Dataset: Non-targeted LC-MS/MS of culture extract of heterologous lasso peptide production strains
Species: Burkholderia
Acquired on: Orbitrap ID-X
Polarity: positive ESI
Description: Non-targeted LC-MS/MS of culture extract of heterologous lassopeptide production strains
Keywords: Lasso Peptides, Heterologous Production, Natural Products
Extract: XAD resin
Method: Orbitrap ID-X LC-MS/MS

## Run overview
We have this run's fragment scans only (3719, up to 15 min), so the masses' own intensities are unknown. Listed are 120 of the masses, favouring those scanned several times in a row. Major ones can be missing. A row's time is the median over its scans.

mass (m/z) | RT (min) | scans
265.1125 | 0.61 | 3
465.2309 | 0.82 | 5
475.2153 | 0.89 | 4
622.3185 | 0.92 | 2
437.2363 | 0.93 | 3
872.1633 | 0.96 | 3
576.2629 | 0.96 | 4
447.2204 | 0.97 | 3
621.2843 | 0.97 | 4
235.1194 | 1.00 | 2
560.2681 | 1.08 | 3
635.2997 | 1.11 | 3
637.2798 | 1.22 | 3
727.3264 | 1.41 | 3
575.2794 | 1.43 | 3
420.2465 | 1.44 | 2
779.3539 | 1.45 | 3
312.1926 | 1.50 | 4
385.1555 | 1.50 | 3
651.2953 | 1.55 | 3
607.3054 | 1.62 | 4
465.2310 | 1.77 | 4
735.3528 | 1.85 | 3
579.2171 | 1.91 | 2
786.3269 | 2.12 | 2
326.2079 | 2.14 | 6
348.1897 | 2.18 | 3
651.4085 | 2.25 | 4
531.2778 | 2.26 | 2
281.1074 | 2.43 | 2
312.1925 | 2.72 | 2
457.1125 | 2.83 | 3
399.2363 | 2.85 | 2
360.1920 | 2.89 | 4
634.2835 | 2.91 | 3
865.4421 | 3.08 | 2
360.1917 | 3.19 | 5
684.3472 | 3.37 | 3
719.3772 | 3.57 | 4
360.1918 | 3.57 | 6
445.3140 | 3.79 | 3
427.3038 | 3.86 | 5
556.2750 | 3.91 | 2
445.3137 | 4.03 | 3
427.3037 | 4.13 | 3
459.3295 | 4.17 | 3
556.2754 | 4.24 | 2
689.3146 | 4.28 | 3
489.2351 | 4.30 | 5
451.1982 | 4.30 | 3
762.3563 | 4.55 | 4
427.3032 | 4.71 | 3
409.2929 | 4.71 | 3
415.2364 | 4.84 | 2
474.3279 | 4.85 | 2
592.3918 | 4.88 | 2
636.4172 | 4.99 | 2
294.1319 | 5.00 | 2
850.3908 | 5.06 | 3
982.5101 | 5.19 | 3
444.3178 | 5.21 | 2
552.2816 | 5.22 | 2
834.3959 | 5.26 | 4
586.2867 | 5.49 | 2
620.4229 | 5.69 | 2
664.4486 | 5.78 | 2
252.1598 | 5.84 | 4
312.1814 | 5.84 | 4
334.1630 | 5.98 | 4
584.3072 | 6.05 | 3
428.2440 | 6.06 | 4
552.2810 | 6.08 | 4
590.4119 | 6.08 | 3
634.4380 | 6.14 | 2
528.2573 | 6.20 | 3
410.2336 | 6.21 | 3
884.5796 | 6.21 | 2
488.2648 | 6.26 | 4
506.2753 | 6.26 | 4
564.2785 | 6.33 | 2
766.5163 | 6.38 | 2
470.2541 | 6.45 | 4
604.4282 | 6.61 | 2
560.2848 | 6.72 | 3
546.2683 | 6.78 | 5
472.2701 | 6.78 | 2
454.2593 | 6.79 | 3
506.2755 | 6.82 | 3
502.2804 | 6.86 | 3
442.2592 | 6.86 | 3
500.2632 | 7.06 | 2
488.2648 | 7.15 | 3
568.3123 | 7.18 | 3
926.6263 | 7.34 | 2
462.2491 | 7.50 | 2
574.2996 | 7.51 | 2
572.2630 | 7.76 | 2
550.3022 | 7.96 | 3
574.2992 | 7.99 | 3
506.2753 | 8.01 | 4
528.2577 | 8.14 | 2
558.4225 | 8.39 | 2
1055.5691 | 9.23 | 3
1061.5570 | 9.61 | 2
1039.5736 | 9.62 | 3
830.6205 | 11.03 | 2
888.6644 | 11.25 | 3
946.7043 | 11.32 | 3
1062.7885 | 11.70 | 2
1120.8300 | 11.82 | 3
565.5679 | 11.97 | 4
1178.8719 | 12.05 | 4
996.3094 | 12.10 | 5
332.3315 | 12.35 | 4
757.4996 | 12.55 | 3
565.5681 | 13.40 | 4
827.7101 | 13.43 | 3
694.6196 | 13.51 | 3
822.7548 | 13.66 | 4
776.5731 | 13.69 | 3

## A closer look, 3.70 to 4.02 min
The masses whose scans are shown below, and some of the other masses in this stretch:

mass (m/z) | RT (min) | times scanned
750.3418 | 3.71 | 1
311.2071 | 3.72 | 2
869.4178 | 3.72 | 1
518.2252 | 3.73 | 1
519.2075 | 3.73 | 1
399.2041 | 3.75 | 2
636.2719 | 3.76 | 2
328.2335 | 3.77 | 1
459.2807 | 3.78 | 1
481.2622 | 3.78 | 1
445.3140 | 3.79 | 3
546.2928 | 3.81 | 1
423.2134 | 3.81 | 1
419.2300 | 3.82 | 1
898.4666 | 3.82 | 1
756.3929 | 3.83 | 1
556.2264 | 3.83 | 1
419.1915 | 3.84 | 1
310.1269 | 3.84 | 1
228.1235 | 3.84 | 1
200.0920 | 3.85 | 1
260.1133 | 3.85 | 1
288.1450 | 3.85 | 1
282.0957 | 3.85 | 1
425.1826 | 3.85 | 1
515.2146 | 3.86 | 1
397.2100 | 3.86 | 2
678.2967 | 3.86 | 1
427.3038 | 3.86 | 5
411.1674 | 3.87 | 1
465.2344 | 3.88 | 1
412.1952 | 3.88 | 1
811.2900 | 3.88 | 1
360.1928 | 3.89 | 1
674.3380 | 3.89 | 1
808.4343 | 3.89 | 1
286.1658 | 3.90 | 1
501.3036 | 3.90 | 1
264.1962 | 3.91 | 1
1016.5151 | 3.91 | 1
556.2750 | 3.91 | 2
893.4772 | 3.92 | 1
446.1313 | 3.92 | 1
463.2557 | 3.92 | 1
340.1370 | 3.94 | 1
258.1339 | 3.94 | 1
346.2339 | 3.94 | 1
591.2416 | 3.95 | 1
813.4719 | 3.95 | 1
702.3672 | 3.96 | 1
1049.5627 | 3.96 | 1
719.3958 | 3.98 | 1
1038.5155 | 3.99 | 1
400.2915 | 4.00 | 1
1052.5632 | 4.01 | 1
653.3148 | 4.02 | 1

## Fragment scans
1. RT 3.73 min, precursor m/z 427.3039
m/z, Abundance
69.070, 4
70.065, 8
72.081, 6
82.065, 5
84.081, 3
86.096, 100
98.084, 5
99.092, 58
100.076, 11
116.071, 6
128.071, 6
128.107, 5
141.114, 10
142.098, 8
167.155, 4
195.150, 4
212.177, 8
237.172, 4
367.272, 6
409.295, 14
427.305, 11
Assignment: Neutral formula C20H38N6O4 ([M+H]+); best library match leupeptin, SMILES CC(=O)NC(CC(C)C)C(=O)NC(CC(C)C)C(=O)NC(C=O)CCCN=C(N)N. A positional isomer or stereoisomer could give the same spectrum. Compound class: Carboxylic acids and derivatives.
Annotated peaks:
  427.305 C20H39N6O4+ (precursor)
  367.272 C19H35N4O3+ (loss of CH4N2O)
  237.172 C12H21N4O+
  212.177 C11H22N3O+
  195.150 C11H19N2O+
  167.155 C10H19N2+
  142.098 C6H12N3O+
  141.114 C6H13N4+
  128.107 C7H14NO+
  100.076 C5H10NO+
  99.092 C5H11N2+
  86.096 C5H12N+
  84.081 C5H10N+
  82.065 C5H8N+
  70.065 C4H8N+

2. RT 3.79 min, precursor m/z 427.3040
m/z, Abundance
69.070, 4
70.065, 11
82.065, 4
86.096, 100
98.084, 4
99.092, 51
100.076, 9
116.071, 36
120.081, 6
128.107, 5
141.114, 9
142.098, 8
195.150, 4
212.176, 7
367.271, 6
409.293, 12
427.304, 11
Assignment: C20H38N6O4, seen as [M+H]+. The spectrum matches leupeptin, CC(=O)NC(CC(C)C)C(=O)NC(CC(C)C)C(=O)NC(C=O)CCCN=C(N)N (MSI level 2). A positional isomer or stereoisomer could give the same spectrum. Class: Organic acids and derivatives > Carboxylic acids and derivatives.
Annotated peaks:
  427.304 C20H39N6O4+ (precursor)
  409.293 C20H37N6O3+ (loss of H2O)
  367.271 C19H35N4O3+ (loss of CH4N2O)
  212.176 C11H22N3O+
  195.150 C11H19N2O+
  142.098 C6H12N3O+
  141.114 C6H13N4+
  128.107 C7H14NO+
  100.076 C5H10NO+
  99.092 C5H11N2+
  86.096 C5H12N+
  82.065 C5H8N+
  70.065 C4H8N+

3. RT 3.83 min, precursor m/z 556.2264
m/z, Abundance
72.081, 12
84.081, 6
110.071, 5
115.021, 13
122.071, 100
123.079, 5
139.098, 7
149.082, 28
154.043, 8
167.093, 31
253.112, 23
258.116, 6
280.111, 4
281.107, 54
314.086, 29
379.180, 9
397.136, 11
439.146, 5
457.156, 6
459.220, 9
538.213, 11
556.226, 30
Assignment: Level 4: C25H30FN9O3S | [M+H]+.
Annotated peaks:
  556.226 C25H31FN9O3S+ (precursor)
  538.213 C25H29FN9O2S+ (loss of H2O)
  397.136 C18H18FN8S+
  314.086 C15H13FN5S+
  253.112 C11H17N4OS+
  167.093 C7H11N4O+
  154.043 C6H8N3S+
  149.082 C7H9N4+
  139.098 C6H11N4+
  122.071 C6H8N3+
  115.021 C5H7OS+
  110.071 C5H8N3+
  84.081 C5H10N+
  72.081 C4H10N+

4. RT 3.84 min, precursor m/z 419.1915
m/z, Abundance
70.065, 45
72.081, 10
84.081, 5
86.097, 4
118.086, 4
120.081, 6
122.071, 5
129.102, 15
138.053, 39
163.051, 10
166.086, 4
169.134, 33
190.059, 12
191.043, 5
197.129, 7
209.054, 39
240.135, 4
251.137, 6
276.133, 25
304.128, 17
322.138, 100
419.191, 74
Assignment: Ion formula probably C18H28N4NaO6+.
Annotated peaks:
  419.191 C18H28N4NaO6+ (precursor)
  322.138 C13H21N3NaO5+ (loss of C5H7NO)
  304.128 C13H19N3NaO4+
  276.133 C12H19N3NaO3+
  251.137 C11H20N2NaO3+
  240.135 C11H18N3O3+
  209.054 C7H10N2NaO4+
  197.129 C10H17N2O2+
  191.043 C7H8N2NaO3+
  190.059 C7H9N3NaO2+
  169.134 C9H17N2O+
  163.051 C8H7N2O2+
  138.053 C5H9NNaO2+
  129.102 C6H13N2O+
  122.071 C6H8N3+
  120.081 C8H10N+
  118.086 C5H12NO2+
  86.097 C5H12N+
  84.081 C5H10N+
  72.081 C4H10N+
  70.065 C4H8N+

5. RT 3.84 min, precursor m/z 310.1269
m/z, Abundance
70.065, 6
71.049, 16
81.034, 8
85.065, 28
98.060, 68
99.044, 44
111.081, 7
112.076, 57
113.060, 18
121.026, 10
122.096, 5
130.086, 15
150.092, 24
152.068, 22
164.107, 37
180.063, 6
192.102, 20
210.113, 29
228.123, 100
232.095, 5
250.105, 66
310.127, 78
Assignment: Ion C13H21NNaO6+, likely [M+Na]+ of C13H21NO6; structure open. Another ion of the same compound would help confirm this.
Annotated peaks:
  310.127 C13H21NNaO6+ (precursor)
  250.105 C11H17NNaO4+ (loss of C2H4O2)
  232.095 C11H15NNaO3+ (loss of C2H6O3)
  228.123 C11H18NO4+ (loss of C2H3NaO2)
  210.113 C11H16NO3+
  192.102 C11H14NO2+
  180.063 C7H11NNaO3+
  164.107 C10H14NO+
  152.068 C6H11NNaO2+
  150.092 C9H12NO+
  130.086 C6H12NO2+
  122.096 C8H12N+
  121.026 C5H6NaO2+
  113.060 C6H9O2+
  112.076 C6H10NO+
  111.081 C7H11O+
  99.044 C5H7O2+
  98.060 C5H8NO+
  85.065 C5H9O+
  81.034 C5H5O+
  71.049 C4H7O+
  70.065 C4H8N+

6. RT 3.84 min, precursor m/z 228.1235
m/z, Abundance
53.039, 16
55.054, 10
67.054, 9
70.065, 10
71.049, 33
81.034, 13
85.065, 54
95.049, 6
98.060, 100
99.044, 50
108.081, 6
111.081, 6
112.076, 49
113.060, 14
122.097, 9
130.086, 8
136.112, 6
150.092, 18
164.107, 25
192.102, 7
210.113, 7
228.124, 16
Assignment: Ion formula C11H18NO4+; adduct and structure open.
Annotated peaks:
  228.124 C11H18NO4+ (precursor)
  210.113 C11H16NO3+ (loss of H2O)
  192.102 C11H14NO2+ (loss of 2 H2O)
  164.107 C10H14NO+ (loss of CH2O2 + H2O)
  150.092 C9H12NO+ (loss of C2H6O3)
  136.112 C9H14N+ (loss of C2H4O4)
  130.086 C6H12NO2+ (loss of C5H6O2)
  122.097 C8H12N+
  113.060 C6H9O2+
  112.076 C6H10NO+
  111.081 C7H11O+
  108.081 C7H10N+
  99.044 C5H7O2+
  98.060 C5H8NO+
  95.049 C6H7O+
  85.065 C5H9O+
  81.034 C5H5O+
  71.049 C4H7O+
  70.065 C4H8N+
  67.054 C5H7+
  55.054 C4H7+
  53.039 C4H5+

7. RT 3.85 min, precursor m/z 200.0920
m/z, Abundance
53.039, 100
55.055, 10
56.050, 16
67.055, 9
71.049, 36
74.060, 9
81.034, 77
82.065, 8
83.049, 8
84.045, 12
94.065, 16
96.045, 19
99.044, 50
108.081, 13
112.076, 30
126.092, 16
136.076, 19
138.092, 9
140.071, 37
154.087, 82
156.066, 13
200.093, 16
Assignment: Ion formula C9H14NO4+; adduct and structure open.
Annotated peaks:
  200.093 C9H14NO4+ (precursor)
  156.066 C7H10NO3+ (loss of C2H4O)
  154.087 C8H12NO2+ (loss of CH2O2)
  140.071 C7H10NO2+ (loss of C2H4O2)
  138.092 C8H12NO+ (loss of CH2O3)
  136.076 C8H10NO+ (loss of CH2O2 + H2O)
  126.092 C7H12NO+ (loss of C2H2O3)
  112.076 C6H10NO+ (loss of C3H4O3)
  108.081 C7H10N+ (loss of C2H4O4)
  99.044 C5H7O2+
  96.045 C5H6NO+
  94.065 C6H8N+
  84.045 C4H6NO+
  83.049 C5H7O+
  82.065 C5H8N+
  81.034 C5H5O+
  74.060 C3H8NO+
  71.049 C4H7O+
  67.055 C5H7+
  56.050 C3H6N+
  55.055 C4H7+
  53.039 C4H5+

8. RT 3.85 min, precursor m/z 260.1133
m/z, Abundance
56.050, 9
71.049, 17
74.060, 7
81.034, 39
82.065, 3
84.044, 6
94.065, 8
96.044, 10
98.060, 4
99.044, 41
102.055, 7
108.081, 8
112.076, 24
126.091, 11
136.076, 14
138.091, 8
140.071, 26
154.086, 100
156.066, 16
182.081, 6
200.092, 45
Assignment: Ion formula C11H18NO6+; adduct and structure open. Class: Carboxylic acids and derivatives.
Annotated peaks:
  200.092 C9H14NO4+ (loss of C2H4O2)
  182.081 C9H12NO3+ (loss of C2H6O3)
  156.066 C7H10NO3+
  154.086 C8H12NO2+
  140.071 C7H10NO2+
  138.091 C8H12NO+
  136.076 C8H10NO+
  126.091 C7H12NO+
  112.076 C6H10NO+
  108.081 C7H10N+
  102.055 C4H8NO2+
  99.044 C5H7O2+
  96.044 C5H6NO+
  94.065 C6H8N+
  84.044 C4H6NO+
  81.034 C5H5O+
  74.060 C3H8NO+
  71.049 C4H7O+
  56.050 C3H6N+

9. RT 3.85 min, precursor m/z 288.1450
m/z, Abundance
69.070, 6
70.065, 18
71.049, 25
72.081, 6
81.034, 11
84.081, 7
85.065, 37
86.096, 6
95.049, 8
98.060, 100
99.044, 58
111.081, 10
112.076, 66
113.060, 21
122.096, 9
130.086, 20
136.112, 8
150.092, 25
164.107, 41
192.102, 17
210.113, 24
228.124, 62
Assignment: Elutes with scan 5, and the two masses fit one molecule, C13H21NO6, as [M+Na]+ there and [M+H]+ here. The ion is then C13H22NO6+.
Structure candidates for C13H21NO6 [M+H]+, most likely first:
  11% 3-morpholin-4-yl-4-oxo-4-(oxolan-2-ylmethoxy)butanoic acid, O=C(O)CC(C(=O)OCC1CCCO1)N1CCOCC1
  6% CCC(CC(=O)C1OC(OC)C2OC(C)(C)OC12)=NO
  4% COC(=O)CC(C)C(NC(=O)C1CCOC1)C(=O)OC
  4% COC(=O)C(C)CC(NC(=O)C1CCOC1)C(=O)OC
  75% something else
Annotated peaks:
  228.124 C11H18NO4+ (loss of C2H4O2)
  210.113 C11H16NO3+ (loss of C2H6O3)
  192.102 C11H14NO2+
  164.107 C10H14NO+
  150.092 C9H12NO+
  136.112 C9H14N+
  130.086 C6H12NO2+
  122.096 C8H12N+
  113.060 C6H9O2+
  112.076 C6H10NO+
  111.081 C7H11O+
  99.044 C5H7O2+
  98.060 C5H8NO+
  95.049 C6H7O+
  86.096 C5H12N+
  85.065 C5H9O+
  84.081 C5H10N+
  81.034 C5H5O+
  72.081 C4H10N+
  71.049 C4H7O+
  70.065 C4H8N+
  69.070 C5H9+

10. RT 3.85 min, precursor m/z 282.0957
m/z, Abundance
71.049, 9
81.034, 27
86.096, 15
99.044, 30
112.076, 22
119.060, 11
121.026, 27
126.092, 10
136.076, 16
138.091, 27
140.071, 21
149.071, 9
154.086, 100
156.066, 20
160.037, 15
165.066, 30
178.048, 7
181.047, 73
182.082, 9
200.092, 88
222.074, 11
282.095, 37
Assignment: Ion C11H17NNaO6+, likely [M+Na]+ of C11H17NO6; structure open. Class: Carboxylic acids and derivatives. Another ion of the same compound would help confirm this.
Annotated peaks:
  282.095 C11H17NNaO6+ (precursor)
  222.074 C9H13NNaO4+ (loss of C2H4O2)
  200.092 C9H14NO4+ (loss of C2H3NaO2)
  182.082 C9H12NO3+
  181.047 C7H10NaO4+
  178.048 C7H9NNaO3+
  160.037 C7H7NNaO2+
  156.066 C7H10NO3+
  154.086 C8H12NO2+
  140.071 C7H10NO2+
  138.091 C8H12NO+
  136.076 C8H10NO+
  126.092 C7H12NO+
  121.026 C5H6NaO2+
  112.076 C6H10NO+
  99.044 C5H7O2+
  86.096 C5H12N+
  81.034 C5H5O+
  71.049 C4H7O+

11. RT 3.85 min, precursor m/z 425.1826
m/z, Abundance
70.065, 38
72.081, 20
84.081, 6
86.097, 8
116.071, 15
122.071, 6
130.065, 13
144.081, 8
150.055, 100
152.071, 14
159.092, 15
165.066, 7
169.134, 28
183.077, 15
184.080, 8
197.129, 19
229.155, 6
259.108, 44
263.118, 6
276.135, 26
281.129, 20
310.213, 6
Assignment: Ion formula probably C22H25N4O5+.
Annotated peaks:
  281.129 C17H17N2O2+
  276.135 C14H18N3O3+
  263.118 C17H15N2O+
  259.108 C14H15N2O3+
  197.129 C10H17N2O2+
  183.077 C8H11N2O3+
  169.134 C9H17N2O+
  165.066 C8H9N2O2+
  159.092 C10H11N2+
  152.071 C8H10NO2+
  150.055 C8H8NO2+
  144.081 C10H10N+
  130.065 C9H8N+
  122.071 C6H8N3+
  116.071 C5H10NO2+
  86.097 C5H12N+
  84.081 C5H10N+
  72.081 C4H10N+
  70.065 C4H8N+

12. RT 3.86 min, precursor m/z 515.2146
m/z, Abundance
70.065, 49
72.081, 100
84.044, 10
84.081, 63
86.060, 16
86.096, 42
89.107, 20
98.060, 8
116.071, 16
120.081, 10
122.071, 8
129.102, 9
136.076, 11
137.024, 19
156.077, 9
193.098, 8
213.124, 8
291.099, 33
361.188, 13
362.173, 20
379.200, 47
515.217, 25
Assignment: Low-mass fragments fit 156.077 C6H10N3O2+, 136.076 C8H10NO+, 129.102 C6H13N2O+, 122.071 C6H8N3+, 120.081 C8H10N+, 116.071 C5H10NO2+, 98.060 C5H8NO+, 89.107 C4H13N2+, 86.096 C5H12N+, 86.060 C4H8NO+, 84.081 C5H10N+, 84.044 C4H6NO+, 72.081 C4H10N+, 70.065 C4H8N+. Possible markers: 86.096 (leucine or isoleucine immonium), 84.081 (lysine or pipecolate immonium), 70.065 (proline immonium). Tentative formulas, best first: C25H31N4O8+ 0.15.

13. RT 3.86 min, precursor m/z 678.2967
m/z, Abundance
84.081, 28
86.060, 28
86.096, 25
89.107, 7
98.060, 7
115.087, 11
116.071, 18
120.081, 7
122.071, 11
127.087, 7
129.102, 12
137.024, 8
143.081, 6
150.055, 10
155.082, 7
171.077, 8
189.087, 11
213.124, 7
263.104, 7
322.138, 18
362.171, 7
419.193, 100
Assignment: Low-mass fragments fit 155.082 C7H11N2O2+, 143.081 C6H11N2O2+, 129.102 C6H13N2O+, 127.087 C6H11N2O+, 122.071 C6H8N3+, 120.081 C8H10N+, 116.071 C5H10NO2+, 115.087 C5H11N2O+, 98.060 C5H8NO+, 89.107 C4H13N2+, 86.096 C5H12N+, 86.060 C4H8NO+, 84.081 C5H10N+. Possible markers: 86.096 (leucine or isoleucine immonium), 84.081 (lysine or pipecolate immonium).

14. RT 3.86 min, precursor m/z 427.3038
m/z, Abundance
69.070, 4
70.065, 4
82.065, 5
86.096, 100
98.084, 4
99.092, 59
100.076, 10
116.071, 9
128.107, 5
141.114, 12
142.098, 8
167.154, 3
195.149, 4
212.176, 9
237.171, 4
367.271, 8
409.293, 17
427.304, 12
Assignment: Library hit: leupeptin; C20H38N6O4; [M+H]+; O=CC(CCCN=C(N)N)NC(=O)C(CC(C)C)NC(=O)C(CC(C)C)NC(C)=O. A positional isomer or stereoisomer could give the same spectrum. (Organic acids and derivatives / Carboxylic acids and derivatives).
Annotated peaks:
  427.304 C20H39N6O4+ (precursor)
  409.293 C20H37N6O3+ (loss of H2O)
  367.271 C19H35N4O3+ (loss of CH4N2O)
  237.171 C12H21N4O+
  212.176 C11H22N3O+
  195.149 C11H19N2O+
  167.154 C10H19N2+
  142.098 C6H12N3O+
  141.114 C6H13N4+
  128.107 C7H14NO+
  100.076 C5H10NO+
  99.092 C5H11N2+
  86.096 C5H12N+
  82.065 C5H8N+

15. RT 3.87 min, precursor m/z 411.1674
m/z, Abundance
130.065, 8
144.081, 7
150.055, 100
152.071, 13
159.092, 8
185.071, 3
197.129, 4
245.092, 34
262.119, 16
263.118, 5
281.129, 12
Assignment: Ion C21H23N4O5+, likely [M+H]+ of C21H22N4O5; structure open.
Structure candidates for C21H22N4O5 [M+H]+, most likely first:
  10% Cc1ncc(CO)c(C2NC(C(=O)NCC(=O)O)Cc3c2[nH]c2ccccc32)c1O (in silico)
  90% something else
Annotated peaks:
  281.129 C17H17N2O2+
  263.118 C17H15N2O+
  262.119 C13H16N3O3+
  245.092 C13H13N2O3+
  159.092 C10H11N2+
  152.071 C8H10NO2+
  150.055 C8H8NO2+
  144.081 C10H10N+
  130.065 C9H8N+

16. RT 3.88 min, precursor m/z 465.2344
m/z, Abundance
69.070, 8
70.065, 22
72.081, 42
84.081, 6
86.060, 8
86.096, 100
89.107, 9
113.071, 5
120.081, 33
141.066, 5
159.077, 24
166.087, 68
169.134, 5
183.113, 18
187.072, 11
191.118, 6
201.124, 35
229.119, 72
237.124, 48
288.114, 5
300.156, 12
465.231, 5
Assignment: Ion C22H33N4O7+, likely [M+H]+ of C22H32N4O7; structure open.
Structure candidates for C22H32N4O7 [M+H]+, most likely first:
  15% CC(C)CC(N)C(=O)NC(CC(=O)O)C(=O)NC(C)C(=O)NC(Cc1ccccc1)C(=O)O (in silico)
  85% something else
Annotated peaks:
  465.231 C22H33N4O7+ (precursor)
  300.156 C13H22N3O5+
  237.124 C12H17N2O3+
  229.119 C10H17N2O4+
  201.124 C9H17N2O3+
  191.118 C11H15N2O+
  187.072 C7H11N2O4+
  183.113 C9H15N2O2+
  169.134 C9H17N2O+
  166.087 C9H12NO2+
  159.077 C6H11N2O3+
  141.066 C6H9N2O2+
  120.081 C8H10N+
  113.071 C5H9N2O+
  89.107 C4H13N2+
  86.096 C5H12N+
  86.060 C4H8NO+
  84.081 C5H10N+
  72.081 C4H10N+
  70.065 C4H8N+
  69.070 C5H9+

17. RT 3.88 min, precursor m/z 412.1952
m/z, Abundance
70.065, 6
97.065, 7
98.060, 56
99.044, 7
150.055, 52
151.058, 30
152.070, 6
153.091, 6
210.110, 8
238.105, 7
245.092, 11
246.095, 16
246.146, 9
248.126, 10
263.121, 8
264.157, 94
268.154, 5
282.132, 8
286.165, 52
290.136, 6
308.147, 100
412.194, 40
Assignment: Low-mass fragments fit 152.070 C8H10NO2+, 99.044 C5H7O2+, 98.060 C5H8NO+, 97.065 C6H9O+, 70.065 C4H8N+.

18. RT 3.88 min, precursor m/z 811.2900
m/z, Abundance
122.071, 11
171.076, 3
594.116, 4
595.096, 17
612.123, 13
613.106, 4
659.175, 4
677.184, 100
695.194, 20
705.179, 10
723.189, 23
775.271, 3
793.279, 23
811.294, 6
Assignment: Mass differences fit H2O to 793.279. Low-mass fragments fit 122.071 C6H8N3+.

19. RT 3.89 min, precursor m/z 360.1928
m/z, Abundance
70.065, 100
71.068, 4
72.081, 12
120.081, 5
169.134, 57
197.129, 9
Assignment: [M+H]+ of C19H25N3O4; a weak lead is Pro-Phe-Pro, O=C(NC(Cc1ccccc1)C(=O)N1CCCC1C(=O)O)C1CCCN1 or something close to it. Class: Polypeptides. This scan alone may not settle the call.
Annotated peaks:
  197.129 C10H17N2O2+
  169.134 C9H17N2O+
  120.081 C8H10N+
  72.081 C4H10N+
  70.065 C4H8N+

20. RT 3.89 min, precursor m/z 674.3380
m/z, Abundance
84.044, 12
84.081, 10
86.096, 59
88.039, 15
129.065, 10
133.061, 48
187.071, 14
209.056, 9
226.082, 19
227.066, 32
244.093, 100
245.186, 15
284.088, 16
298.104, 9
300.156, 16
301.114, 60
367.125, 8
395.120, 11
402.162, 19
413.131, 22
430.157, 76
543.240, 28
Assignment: Ion formula probably C28H48N7O12+.
Annotated peaks:
  543.240 C22H35N6O10+
  430.157 C16H24N5O9+
  413.131 C16H21N4O9+
  284.088 C11H14N3O6+
  245.186 C12H25N2O3+
  244.093 C9H14N3O5+
  227.066 C9H11N2O5+
  226.082 C9H12N3O4+
  209.056 C9H9N2O4+
  187.071 C7H11N2O4+
  133.061 C4H9N2O3+
  129.065 C5H9N2O2+
  88.039 C3H6NO2+
  86.096 C5H12N+
  84.081 C5H10N+
  84.044 C4H6NO+

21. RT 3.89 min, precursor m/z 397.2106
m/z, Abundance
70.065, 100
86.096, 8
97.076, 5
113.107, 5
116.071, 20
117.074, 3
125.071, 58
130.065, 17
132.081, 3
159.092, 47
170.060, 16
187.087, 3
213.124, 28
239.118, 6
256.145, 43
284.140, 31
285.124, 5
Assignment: Ion C18H29N4O6+, likely [M+H]+ of C18H28N4O6; structure open. Class: Polypeptides. This scan alone may not settle the call.
Structure candidates for C18H28N4O6 [M+H]+, most likely first:
  11% CC(C)CC(NC(=O)CNC(=O)C1CCC(=O)N1)C(=O)N1CCCC1C(=O)O (in silico)
  5% CCC(C)C(NC(=O)CNC(=O)C1CCC(=O)N1)C(=O)N1CCCC1C(=O)O (in silico)
  84% something else
Annotated peaks:
  285.124 C16H17N2O3+
  284.140 C16H18N3O2+
  256.145 C15H18N3O+
  239.118 C15H15N2O+
  213.124 C10H17N2O3+
  170.060 C11H8NO+
  159.092 C10H11N2+
  130.065 C9H8N+
  125.071 C6H9N2O+
  116.071 C5H10NO2+
  113.107 C6H13N2+
  97.076 C5H9N2+
  86.096 C5H12N+
  70.065 C4H8N+

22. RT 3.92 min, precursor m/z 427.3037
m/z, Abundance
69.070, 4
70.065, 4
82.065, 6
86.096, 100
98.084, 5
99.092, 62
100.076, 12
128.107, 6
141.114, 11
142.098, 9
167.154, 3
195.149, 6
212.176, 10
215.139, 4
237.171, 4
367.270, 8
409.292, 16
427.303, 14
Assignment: Putatively leupeptin (C20H38N6O4, [M+H]+): C(C(C)C)C(NC(=O)C(CC(C)C)NC(C)=O)C(=O)NC(C=O)CCCN=C(N)N Stereochemistry is not determined. Class: Organic acids and derivatives / Carboxylic acids and derivatives.
Annotated peaks:
  427.303 C20H39N6O4+ (precursor)
  409.292 C20H37N6O3+ (loss of H2O)
  367.270 C19H35N4O3+ (loss of CH4N2O)
  237.171 C12H21N4O+
  212.176 C11H22N3O+
  195.149 C11H19N2O+
  167.154 C10H19N2+
  142.098 C6H12N3O+
  141.114 C6H13N4+
  128.107 C7H14NO+
  100.076 C5H10NO+
  99.092 C5H11N2+
  86.096 C5H12N+
  82.065 C5H8N+
  70.065 C4H8N+

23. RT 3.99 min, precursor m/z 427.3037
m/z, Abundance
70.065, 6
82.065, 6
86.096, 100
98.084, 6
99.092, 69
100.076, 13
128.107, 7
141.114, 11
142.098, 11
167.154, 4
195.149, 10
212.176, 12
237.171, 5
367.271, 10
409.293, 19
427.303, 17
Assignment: Putatively leupeptin (C20H38N6O4, [M+H]+): CC(=O)NC(CC(C)C)C(=O)NC(CC(C)C)C(=O)NC(C=O)CCCN=C(N)N No standard was run, so an isomer is possible. Class: Carboxylic acids and derivatives.
Annotated peaks:
  427.303 C20H39N6O4+ (precursor)
  409.293 C20H37N6O3+ (loss of H2O)
  367.271 C19H35N4O3+ (loss of CH4N2O)
  237.171 C12H21N4O+
  212.176 C11H22N3O+
  195.149 C11H19N2O+
  167.154 C10H19N2+
  142.098 C6H12N3O+
  141.114 C6H13N4+
  128.107 C7H14NO+
  100.076 C5H10NO+
  99.092 C5H11N2+
  86.096 C5H12N+
  82.065 C5H8N+
  70.065 C4H8N+

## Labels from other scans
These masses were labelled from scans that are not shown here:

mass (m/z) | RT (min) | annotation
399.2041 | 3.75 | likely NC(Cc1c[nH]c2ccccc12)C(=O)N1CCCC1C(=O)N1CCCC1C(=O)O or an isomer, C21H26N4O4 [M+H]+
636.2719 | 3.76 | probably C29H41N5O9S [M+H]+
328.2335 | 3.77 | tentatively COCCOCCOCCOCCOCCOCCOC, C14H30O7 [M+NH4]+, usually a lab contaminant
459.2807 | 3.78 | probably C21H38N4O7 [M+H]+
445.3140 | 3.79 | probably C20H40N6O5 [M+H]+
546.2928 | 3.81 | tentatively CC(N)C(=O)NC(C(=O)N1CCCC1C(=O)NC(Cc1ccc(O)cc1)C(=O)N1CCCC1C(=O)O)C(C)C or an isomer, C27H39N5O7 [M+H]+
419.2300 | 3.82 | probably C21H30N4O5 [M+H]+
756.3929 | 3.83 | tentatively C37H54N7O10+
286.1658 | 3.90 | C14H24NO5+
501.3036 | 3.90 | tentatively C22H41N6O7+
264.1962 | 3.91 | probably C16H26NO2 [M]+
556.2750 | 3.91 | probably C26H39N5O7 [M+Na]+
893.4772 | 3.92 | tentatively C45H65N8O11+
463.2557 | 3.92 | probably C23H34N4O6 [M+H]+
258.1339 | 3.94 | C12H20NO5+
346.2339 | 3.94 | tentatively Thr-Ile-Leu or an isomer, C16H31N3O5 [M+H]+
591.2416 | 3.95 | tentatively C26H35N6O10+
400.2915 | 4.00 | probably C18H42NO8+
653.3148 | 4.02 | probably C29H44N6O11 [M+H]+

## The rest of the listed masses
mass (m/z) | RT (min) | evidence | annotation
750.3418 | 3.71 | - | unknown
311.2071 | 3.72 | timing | probably [M+H]+ of the molecule that gives 328.2335 (tentatively COCCOCCOCCOCCOCCOCCOC), usually a lab contaminant
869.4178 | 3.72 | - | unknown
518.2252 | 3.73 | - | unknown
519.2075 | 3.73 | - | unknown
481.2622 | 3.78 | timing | probably [M+Na]+ of the molecule that gives 459.2807 (C21H38N4O7)
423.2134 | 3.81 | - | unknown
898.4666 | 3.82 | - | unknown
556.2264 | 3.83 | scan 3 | probably C25H30FN9O3S [M+H]+
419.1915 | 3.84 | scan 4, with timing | probably [M+Na]+ of the molecule that gives 397.2100 (C18H28N4O6)
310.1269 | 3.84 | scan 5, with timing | probably [M+Na]+ of the molecule that gives 288.1450 (C13H21NO6)
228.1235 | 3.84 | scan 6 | C11H18NO4+
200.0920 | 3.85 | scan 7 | C9H14NO4+
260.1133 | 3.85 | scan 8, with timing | probably [M+H]+ of the molecule that gives 282.0957 (C11H17NO6)
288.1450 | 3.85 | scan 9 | probably C13H21NO6 [M+H]+
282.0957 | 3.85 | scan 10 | probably C11H17NO6 [M+Na]+
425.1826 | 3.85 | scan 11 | tentatively C22H25N4O5+
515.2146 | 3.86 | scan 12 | unknown
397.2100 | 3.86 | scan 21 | probably C18H28N4O6 [M+H]+
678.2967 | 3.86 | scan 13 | unknown
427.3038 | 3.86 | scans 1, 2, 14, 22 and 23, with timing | putatively leupeptin or an isomer, C20H38N6O4 [M+H]+, though it may just be [M+H-H2O]+ of the molecule that gives 445.3140 (C20H40N6O5)
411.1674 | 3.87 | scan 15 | probably C21H22N4O5 [M+H]+
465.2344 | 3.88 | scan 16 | probably C22H32N4O7 [M+H]+
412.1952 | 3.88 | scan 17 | unknown
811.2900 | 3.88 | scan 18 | unknown
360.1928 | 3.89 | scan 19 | tentatively Pro-Phe-Pro or an isomer, C19H25N3O4 [M+H]+
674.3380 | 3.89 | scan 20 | tentatively C28H48N7O12+
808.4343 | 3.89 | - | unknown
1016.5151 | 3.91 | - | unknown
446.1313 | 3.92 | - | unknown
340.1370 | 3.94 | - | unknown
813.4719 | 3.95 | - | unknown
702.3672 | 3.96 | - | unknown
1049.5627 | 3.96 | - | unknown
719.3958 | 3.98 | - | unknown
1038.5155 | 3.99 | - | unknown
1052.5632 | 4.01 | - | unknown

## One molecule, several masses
- At 3.77 min, 2 masses probably come from one molecule, tentatively COCCOCCOCCOCCOCCOCCOC (C14H30O7), usually a lab contaminant: 328.2335 [M+NH4]+ and 311.2071 [M+H]+.
- At 3.78 min, 2 masses probably come from one molecule, C21H38N4O7: 459.2807 [M+H]+ and 481.2622 [M+Na]+.
- At 3.85 min, 2 masses probably come from one molecule, C13H21NO6: 288.1450 [M+H]+ and 310.1269 [M+Na]+.
- At 3.85 min, 2 masses probably come from one molecule, C11H17NO6: 282.0957 [M+Na]+ and 260.1133 [M+H]+.
- At 3.86 min, 2 masses probably come from one molecule, C18H28N4O6: 397.2100 [M+H]+ and 419.1915 [M+Na]+.